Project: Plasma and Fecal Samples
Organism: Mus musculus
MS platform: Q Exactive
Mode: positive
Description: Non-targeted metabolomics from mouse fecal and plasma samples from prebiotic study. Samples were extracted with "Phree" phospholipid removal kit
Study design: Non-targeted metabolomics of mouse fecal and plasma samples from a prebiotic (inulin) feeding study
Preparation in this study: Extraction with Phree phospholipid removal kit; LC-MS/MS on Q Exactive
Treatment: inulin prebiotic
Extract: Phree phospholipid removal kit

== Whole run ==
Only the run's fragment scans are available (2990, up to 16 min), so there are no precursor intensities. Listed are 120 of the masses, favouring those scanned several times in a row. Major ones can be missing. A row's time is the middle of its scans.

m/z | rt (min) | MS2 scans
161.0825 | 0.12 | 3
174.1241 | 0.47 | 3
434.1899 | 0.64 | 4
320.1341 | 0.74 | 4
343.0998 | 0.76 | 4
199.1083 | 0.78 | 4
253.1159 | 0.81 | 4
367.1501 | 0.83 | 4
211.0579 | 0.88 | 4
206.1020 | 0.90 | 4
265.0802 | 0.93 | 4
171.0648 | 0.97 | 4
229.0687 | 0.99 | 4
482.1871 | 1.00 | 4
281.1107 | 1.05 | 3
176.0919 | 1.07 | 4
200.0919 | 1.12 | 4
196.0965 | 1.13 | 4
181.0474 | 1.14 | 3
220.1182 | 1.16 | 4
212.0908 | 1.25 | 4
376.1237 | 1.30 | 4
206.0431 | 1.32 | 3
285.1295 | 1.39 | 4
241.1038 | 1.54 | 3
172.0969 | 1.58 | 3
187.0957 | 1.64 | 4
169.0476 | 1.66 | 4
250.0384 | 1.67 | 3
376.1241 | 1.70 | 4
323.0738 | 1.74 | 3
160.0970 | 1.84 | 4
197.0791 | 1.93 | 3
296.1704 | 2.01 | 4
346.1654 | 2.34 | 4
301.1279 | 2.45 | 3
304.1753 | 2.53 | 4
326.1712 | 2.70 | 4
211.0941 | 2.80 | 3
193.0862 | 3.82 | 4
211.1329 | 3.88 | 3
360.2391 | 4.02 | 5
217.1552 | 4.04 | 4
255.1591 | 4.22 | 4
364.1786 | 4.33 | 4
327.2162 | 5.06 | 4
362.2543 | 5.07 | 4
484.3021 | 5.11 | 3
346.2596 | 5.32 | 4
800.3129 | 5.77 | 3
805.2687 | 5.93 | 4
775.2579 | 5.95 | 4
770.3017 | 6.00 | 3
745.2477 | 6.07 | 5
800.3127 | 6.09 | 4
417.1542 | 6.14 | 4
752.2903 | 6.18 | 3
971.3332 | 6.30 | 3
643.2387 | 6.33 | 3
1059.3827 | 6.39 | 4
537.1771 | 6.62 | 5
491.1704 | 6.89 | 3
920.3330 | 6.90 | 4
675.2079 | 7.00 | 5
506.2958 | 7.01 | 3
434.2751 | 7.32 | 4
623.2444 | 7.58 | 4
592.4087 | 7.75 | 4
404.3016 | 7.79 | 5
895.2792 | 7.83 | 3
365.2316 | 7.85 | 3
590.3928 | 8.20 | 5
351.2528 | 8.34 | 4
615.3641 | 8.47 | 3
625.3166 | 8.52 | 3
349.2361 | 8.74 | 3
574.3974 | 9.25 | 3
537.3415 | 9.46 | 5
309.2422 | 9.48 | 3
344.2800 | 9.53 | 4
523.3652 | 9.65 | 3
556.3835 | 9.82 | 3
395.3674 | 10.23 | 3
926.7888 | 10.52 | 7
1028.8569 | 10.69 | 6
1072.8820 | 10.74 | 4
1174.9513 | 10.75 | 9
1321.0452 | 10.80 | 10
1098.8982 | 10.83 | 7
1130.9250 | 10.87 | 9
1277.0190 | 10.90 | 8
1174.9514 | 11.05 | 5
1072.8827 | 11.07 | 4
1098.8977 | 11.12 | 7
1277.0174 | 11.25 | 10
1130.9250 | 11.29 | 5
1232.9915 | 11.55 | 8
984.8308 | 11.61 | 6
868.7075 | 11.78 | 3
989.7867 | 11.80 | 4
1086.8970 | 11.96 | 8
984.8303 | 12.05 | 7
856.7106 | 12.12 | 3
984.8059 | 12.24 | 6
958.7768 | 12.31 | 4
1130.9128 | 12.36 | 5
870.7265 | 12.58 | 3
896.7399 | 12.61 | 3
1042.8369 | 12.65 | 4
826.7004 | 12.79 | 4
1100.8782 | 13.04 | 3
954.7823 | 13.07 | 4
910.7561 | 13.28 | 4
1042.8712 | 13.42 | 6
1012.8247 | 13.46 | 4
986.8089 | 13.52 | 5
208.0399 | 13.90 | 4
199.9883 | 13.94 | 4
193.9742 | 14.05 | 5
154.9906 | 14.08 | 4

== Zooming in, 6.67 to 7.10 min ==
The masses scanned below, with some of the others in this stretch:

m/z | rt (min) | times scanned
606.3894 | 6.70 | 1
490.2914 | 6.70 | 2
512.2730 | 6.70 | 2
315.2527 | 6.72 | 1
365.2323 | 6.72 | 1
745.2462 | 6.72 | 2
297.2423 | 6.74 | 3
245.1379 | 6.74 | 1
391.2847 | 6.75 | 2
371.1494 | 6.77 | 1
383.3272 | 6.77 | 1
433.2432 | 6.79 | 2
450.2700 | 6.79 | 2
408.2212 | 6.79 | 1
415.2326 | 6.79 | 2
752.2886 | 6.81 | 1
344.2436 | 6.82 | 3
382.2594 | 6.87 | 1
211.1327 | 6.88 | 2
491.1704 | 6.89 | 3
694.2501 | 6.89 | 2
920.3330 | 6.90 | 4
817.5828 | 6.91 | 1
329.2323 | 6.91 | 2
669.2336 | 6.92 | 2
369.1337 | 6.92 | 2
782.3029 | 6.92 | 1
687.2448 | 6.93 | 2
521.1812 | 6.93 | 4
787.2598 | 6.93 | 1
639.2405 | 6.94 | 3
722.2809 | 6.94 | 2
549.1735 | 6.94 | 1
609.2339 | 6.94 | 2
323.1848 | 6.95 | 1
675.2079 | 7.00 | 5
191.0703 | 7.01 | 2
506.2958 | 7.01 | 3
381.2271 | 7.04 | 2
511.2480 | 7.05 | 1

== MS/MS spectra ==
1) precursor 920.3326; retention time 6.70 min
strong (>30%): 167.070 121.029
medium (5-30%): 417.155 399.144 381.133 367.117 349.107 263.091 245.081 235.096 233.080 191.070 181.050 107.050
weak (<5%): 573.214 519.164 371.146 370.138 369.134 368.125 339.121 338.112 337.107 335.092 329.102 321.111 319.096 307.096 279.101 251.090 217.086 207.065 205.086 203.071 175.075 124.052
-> Ion C47H54NO18+, likely [M+NH4]+ of C47H50O18; structure open. (p = 0.76)

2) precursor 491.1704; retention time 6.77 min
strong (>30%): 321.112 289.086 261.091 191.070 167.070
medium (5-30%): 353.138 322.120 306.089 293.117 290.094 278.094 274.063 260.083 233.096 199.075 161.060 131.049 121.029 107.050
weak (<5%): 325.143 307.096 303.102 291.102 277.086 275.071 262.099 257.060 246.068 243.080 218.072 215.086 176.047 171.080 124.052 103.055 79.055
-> Assigned product ions: 321.112 C20H17O4+, 289.086 C19H13O3+, 261.091 C18H13O2+, 199.075 C13H11O2+, 191.070 C11H11O3+, 167.070 C9H11O3+. Ion C28H27O8+, likely [M+H]+ of C28H26O8; structure open. (p = 0.73) Likely class: 2-arylbenzofuran flavonoids.

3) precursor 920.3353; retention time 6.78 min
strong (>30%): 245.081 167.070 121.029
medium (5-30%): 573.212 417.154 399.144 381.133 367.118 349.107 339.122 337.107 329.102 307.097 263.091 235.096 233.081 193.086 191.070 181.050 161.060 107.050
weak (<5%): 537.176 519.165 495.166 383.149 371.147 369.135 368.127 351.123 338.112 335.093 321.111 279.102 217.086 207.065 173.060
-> Peaks explained: 417.154 C22H25O8+, 399.144 C22H23O7+, 245.081 C14H13O4+, 191.070 C11H11O3+, 167.070 C9H11O3+, 121.029 C7H5O2+. Ion C47H54NO18+, likely [M+NH4]+ of C47H50O18; structure open. (p = 0.77)

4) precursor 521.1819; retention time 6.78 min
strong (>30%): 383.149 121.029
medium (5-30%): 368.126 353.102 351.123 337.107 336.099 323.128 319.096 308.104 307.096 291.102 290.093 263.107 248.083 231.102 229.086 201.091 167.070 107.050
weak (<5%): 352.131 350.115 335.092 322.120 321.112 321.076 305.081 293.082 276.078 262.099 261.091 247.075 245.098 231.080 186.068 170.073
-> Ion C29H29O9+, likely [M+H]+ of C29H28O9; structure open. (p = 0.71)

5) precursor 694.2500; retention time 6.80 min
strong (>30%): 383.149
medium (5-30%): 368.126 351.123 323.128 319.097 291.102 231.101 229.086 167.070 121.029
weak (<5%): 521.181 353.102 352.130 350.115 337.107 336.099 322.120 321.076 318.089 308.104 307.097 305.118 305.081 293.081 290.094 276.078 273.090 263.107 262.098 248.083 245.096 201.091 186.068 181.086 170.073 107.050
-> Peaks explained: 383.149 C22H23O6+, 121.029 C7H5O2+. Ion C36H40NO13+, likely [M+NH4]+ of C36H36O13; structure open. (p = 0.93)

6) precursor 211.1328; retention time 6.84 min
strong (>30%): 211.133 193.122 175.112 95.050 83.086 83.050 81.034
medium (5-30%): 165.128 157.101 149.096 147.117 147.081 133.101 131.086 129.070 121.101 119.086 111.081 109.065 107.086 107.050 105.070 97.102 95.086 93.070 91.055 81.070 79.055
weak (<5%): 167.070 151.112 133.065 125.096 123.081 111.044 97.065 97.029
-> Fragments: 193.122 C12H17O2+, 81.034 C5H5O+. The ion is C12H19O3+. (p = 1.00)

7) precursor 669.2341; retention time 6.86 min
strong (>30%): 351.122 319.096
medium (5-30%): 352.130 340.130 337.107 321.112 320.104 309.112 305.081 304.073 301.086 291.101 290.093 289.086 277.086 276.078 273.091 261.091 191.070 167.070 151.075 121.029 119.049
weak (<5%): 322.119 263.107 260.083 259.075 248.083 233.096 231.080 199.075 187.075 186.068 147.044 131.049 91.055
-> Assigned product ions: 351.122 C21H19O5+, 319.096 C20H15O4+. Ion formula probably C38H37O11+. (p = 0.67)

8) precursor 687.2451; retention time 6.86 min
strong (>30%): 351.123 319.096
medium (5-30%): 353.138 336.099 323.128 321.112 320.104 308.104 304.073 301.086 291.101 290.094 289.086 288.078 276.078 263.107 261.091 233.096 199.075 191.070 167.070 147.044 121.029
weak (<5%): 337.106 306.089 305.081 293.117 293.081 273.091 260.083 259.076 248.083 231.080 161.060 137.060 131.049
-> Candidate ion formulas, none certain: C38H39O12+ 0.31; C26H43N2O19+ 0.20. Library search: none.

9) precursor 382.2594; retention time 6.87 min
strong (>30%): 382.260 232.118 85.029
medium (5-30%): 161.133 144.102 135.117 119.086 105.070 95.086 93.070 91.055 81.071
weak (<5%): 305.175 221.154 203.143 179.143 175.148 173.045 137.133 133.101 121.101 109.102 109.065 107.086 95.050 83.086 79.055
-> Assigned product ions: 232.118 C10H18NO5+, 85.029 C4H5O2+. [M+H]+ of CAR 14:3;O, C21H35NO5 (rule-based lipid annotation).

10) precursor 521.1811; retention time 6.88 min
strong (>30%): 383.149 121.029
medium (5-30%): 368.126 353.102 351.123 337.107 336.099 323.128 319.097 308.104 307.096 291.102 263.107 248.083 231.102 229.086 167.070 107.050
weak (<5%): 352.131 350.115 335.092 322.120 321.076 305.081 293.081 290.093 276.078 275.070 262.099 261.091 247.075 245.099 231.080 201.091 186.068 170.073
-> Fragment formulas: 383.149 C22H23O6+, 351.123 C21H19O5+, 121.029 C7H5O2+. Ion C29H29O9+, likely [M+H]+ of C29H28O9; structure open. (p = 0.71)

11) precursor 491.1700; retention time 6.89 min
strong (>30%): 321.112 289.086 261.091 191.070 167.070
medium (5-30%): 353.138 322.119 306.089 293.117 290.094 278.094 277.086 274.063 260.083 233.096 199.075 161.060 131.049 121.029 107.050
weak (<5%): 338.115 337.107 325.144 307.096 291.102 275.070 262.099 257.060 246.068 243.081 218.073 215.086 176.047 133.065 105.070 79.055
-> Fragment formulas: 321.112 C20H17O4+, 289.086 C19H13O3+, 191.070 C11H11O3+, 167.070 C9H11O3+. Ion C28H27O8+, likely [M+H]+ of C28H26O8; structure open. (p = 0.73) Likely class: 2-arylbenzofuran flavonoids.

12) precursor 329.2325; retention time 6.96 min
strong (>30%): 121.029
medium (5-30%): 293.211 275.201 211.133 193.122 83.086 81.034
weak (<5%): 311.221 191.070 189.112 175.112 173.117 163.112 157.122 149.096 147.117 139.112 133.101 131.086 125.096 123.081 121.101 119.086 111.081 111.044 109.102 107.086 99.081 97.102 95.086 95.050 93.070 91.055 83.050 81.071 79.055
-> Neutral losses: 2 H2O to 293.211. Fragments: 293.211 C18H29O3+, 275.201 C18H27O2+, 211.133 C12H19O3+, 121.029 C7H5O2+, 83.086 C6H11+, 81.034 C5H5O+. Ion C18H33O5+, likely [M+H]+ of C18H32O5; structure open. (p = 0.87)

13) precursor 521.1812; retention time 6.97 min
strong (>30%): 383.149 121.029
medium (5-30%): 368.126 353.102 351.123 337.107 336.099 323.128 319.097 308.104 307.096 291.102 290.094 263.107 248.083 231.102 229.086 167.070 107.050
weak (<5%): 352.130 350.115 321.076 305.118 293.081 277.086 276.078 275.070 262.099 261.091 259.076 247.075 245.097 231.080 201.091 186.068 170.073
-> Assigned product ions: 383.149 C22H23O6+, 121.029 C7H5O2+. Ion C29H29O9+, likely [M+H]+ of C29H28O9; structure open. (p = 0.71)

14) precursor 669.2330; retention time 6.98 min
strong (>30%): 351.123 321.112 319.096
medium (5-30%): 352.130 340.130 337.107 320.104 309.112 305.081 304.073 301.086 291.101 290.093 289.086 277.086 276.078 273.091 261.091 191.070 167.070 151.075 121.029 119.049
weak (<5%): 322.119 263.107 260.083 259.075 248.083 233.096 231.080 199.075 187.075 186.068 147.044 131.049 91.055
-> Assigned product ions: 351.123 C21H19O5+, 319.096 C20H15O4+. Ion formula probably C38H37O11+. (p = 0.67)

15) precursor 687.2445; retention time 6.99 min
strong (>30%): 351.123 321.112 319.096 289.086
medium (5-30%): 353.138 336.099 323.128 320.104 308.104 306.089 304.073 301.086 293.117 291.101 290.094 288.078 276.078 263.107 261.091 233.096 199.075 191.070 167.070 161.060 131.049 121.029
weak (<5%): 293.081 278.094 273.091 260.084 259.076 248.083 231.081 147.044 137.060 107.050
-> Candidate ion formulas, none certain: C38H39O12+ 0.65; C26H43N2O19+ 0.11. If right, neutral C38H38O12, [M+H]+. If C38H39O12+: assigned ions: 351.123 C21H19O5+, 321.112 C20H17O4+, 319.096 C20H15O4+, 289.086 C19H13O3+. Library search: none.

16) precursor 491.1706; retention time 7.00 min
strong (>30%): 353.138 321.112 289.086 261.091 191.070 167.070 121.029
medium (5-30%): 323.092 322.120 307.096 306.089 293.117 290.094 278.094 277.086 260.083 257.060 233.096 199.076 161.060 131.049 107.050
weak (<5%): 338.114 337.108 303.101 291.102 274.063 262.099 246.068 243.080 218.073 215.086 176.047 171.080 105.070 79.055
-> Assigned product ions: 321.112 C20H17O4+, 167.070 C9H11O3+. Ion C28H27O8+, likely [M+H]+ of C28H26O8; structure open. (p = 0.73) Likely class: 2-arylbenzofuran flavonoids.

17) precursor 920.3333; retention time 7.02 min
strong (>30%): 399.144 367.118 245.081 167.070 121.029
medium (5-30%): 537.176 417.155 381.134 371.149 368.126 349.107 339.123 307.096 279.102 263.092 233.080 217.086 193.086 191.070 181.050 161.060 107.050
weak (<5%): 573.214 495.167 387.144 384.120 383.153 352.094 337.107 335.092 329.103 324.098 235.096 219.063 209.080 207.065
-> Peaks explained: 399.144 C22H23O7+, 245.081 C14H13O4+, 167.070 C9H11O3+, 121.029 C7H5O2+. Ion C47H54NO18+, likely [M+NH4]+ of C47H50O18; structure open. (p = 0.77)

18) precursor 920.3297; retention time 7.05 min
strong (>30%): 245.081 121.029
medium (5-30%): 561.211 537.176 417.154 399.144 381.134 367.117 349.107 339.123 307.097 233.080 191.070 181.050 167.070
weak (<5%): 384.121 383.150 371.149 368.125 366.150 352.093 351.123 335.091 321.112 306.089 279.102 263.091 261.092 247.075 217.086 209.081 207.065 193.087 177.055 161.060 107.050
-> Fragments: 245.081 C14H13O4+, 167.070 C9H11O3+, 121.029 C7H5O2+. Ion C47H54NO18+, likely [M+NH4]+ of C47H50O18; structure open. (p = 0.75)

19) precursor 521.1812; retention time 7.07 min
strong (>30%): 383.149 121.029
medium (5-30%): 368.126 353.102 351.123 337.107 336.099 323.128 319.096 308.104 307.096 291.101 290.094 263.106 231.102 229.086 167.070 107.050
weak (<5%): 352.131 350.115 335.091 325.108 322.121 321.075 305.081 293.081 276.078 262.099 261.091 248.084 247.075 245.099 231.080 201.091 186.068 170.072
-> Fragment formulas: 383.149 C22H23O6+, 351.123 C21H19O5+, 291.101 C19H15O3+, 229.086 C14H13O3+, 167.070 C9H11O3+, 121.029 C7H5O2+. Ion C29H29O9+, likely [M+H]+ of C29H28O9; structure open. (p = 0.70)

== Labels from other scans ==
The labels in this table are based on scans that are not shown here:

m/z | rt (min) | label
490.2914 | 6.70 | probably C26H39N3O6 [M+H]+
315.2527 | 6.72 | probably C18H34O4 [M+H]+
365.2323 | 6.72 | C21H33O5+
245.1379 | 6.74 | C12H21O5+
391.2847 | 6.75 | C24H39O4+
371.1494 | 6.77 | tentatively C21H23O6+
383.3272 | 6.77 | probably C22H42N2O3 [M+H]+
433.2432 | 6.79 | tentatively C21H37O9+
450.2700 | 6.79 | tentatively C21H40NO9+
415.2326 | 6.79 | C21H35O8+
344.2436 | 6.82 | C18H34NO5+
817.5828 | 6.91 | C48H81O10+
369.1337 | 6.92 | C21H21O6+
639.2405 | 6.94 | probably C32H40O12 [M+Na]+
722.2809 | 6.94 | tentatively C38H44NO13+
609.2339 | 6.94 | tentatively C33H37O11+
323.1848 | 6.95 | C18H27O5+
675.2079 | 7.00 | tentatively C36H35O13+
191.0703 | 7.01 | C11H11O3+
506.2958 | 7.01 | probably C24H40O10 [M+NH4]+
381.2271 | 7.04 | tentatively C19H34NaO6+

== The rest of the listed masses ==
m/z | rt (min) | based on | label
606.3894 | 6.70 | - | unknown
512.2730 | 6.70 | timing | probably [M+Na]+ of the molecule that gives 490.2914 (C26H39N3O6)
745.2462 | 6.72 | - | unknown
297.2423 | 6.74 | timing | probably [M+H-H2O]+ of the molecule that gives 315.2527 (C18H34O4)
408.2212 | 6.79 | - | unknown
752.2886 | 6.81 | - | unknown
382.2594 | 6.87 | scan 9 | CAR 14:3;O, C21H35NO5 [M+H]+
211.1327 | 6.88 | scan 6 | C12H19O3+
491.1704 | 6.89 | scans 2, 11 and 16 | probably C28H26O8 [M+H]+
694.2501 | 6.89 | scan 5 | probably C36H36O13 [M+NH4]+
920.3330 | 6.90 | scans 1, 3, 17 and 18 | probably C47H50O18 [M+NH4]+
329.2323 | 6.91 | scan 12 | probably C18H32O5 [M+H]+
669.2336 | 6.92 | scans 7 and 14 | tentatively C38H37O11+
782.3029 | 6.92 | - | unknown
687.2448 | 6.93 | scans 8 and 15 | unknown
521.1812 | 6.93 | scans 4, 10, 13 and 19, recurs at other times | probably C29H28O9 [M+H]+ (perhaps background, or a peak's tail)
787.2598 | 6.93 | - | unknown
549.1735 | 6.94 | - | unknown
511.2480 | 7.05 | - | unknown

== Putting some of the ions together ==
- At 6.70 min, 2 masses probably come from one molecule, C26H39N3O6: 490.2914 [M+H]+ and 512.2730 [M+Na]+.
- At 6.72 min, 2 masses probably come from one molecule, C18H34O4: 315.2527 [M+H]+ and 297.2423 [M+H-H2O]+.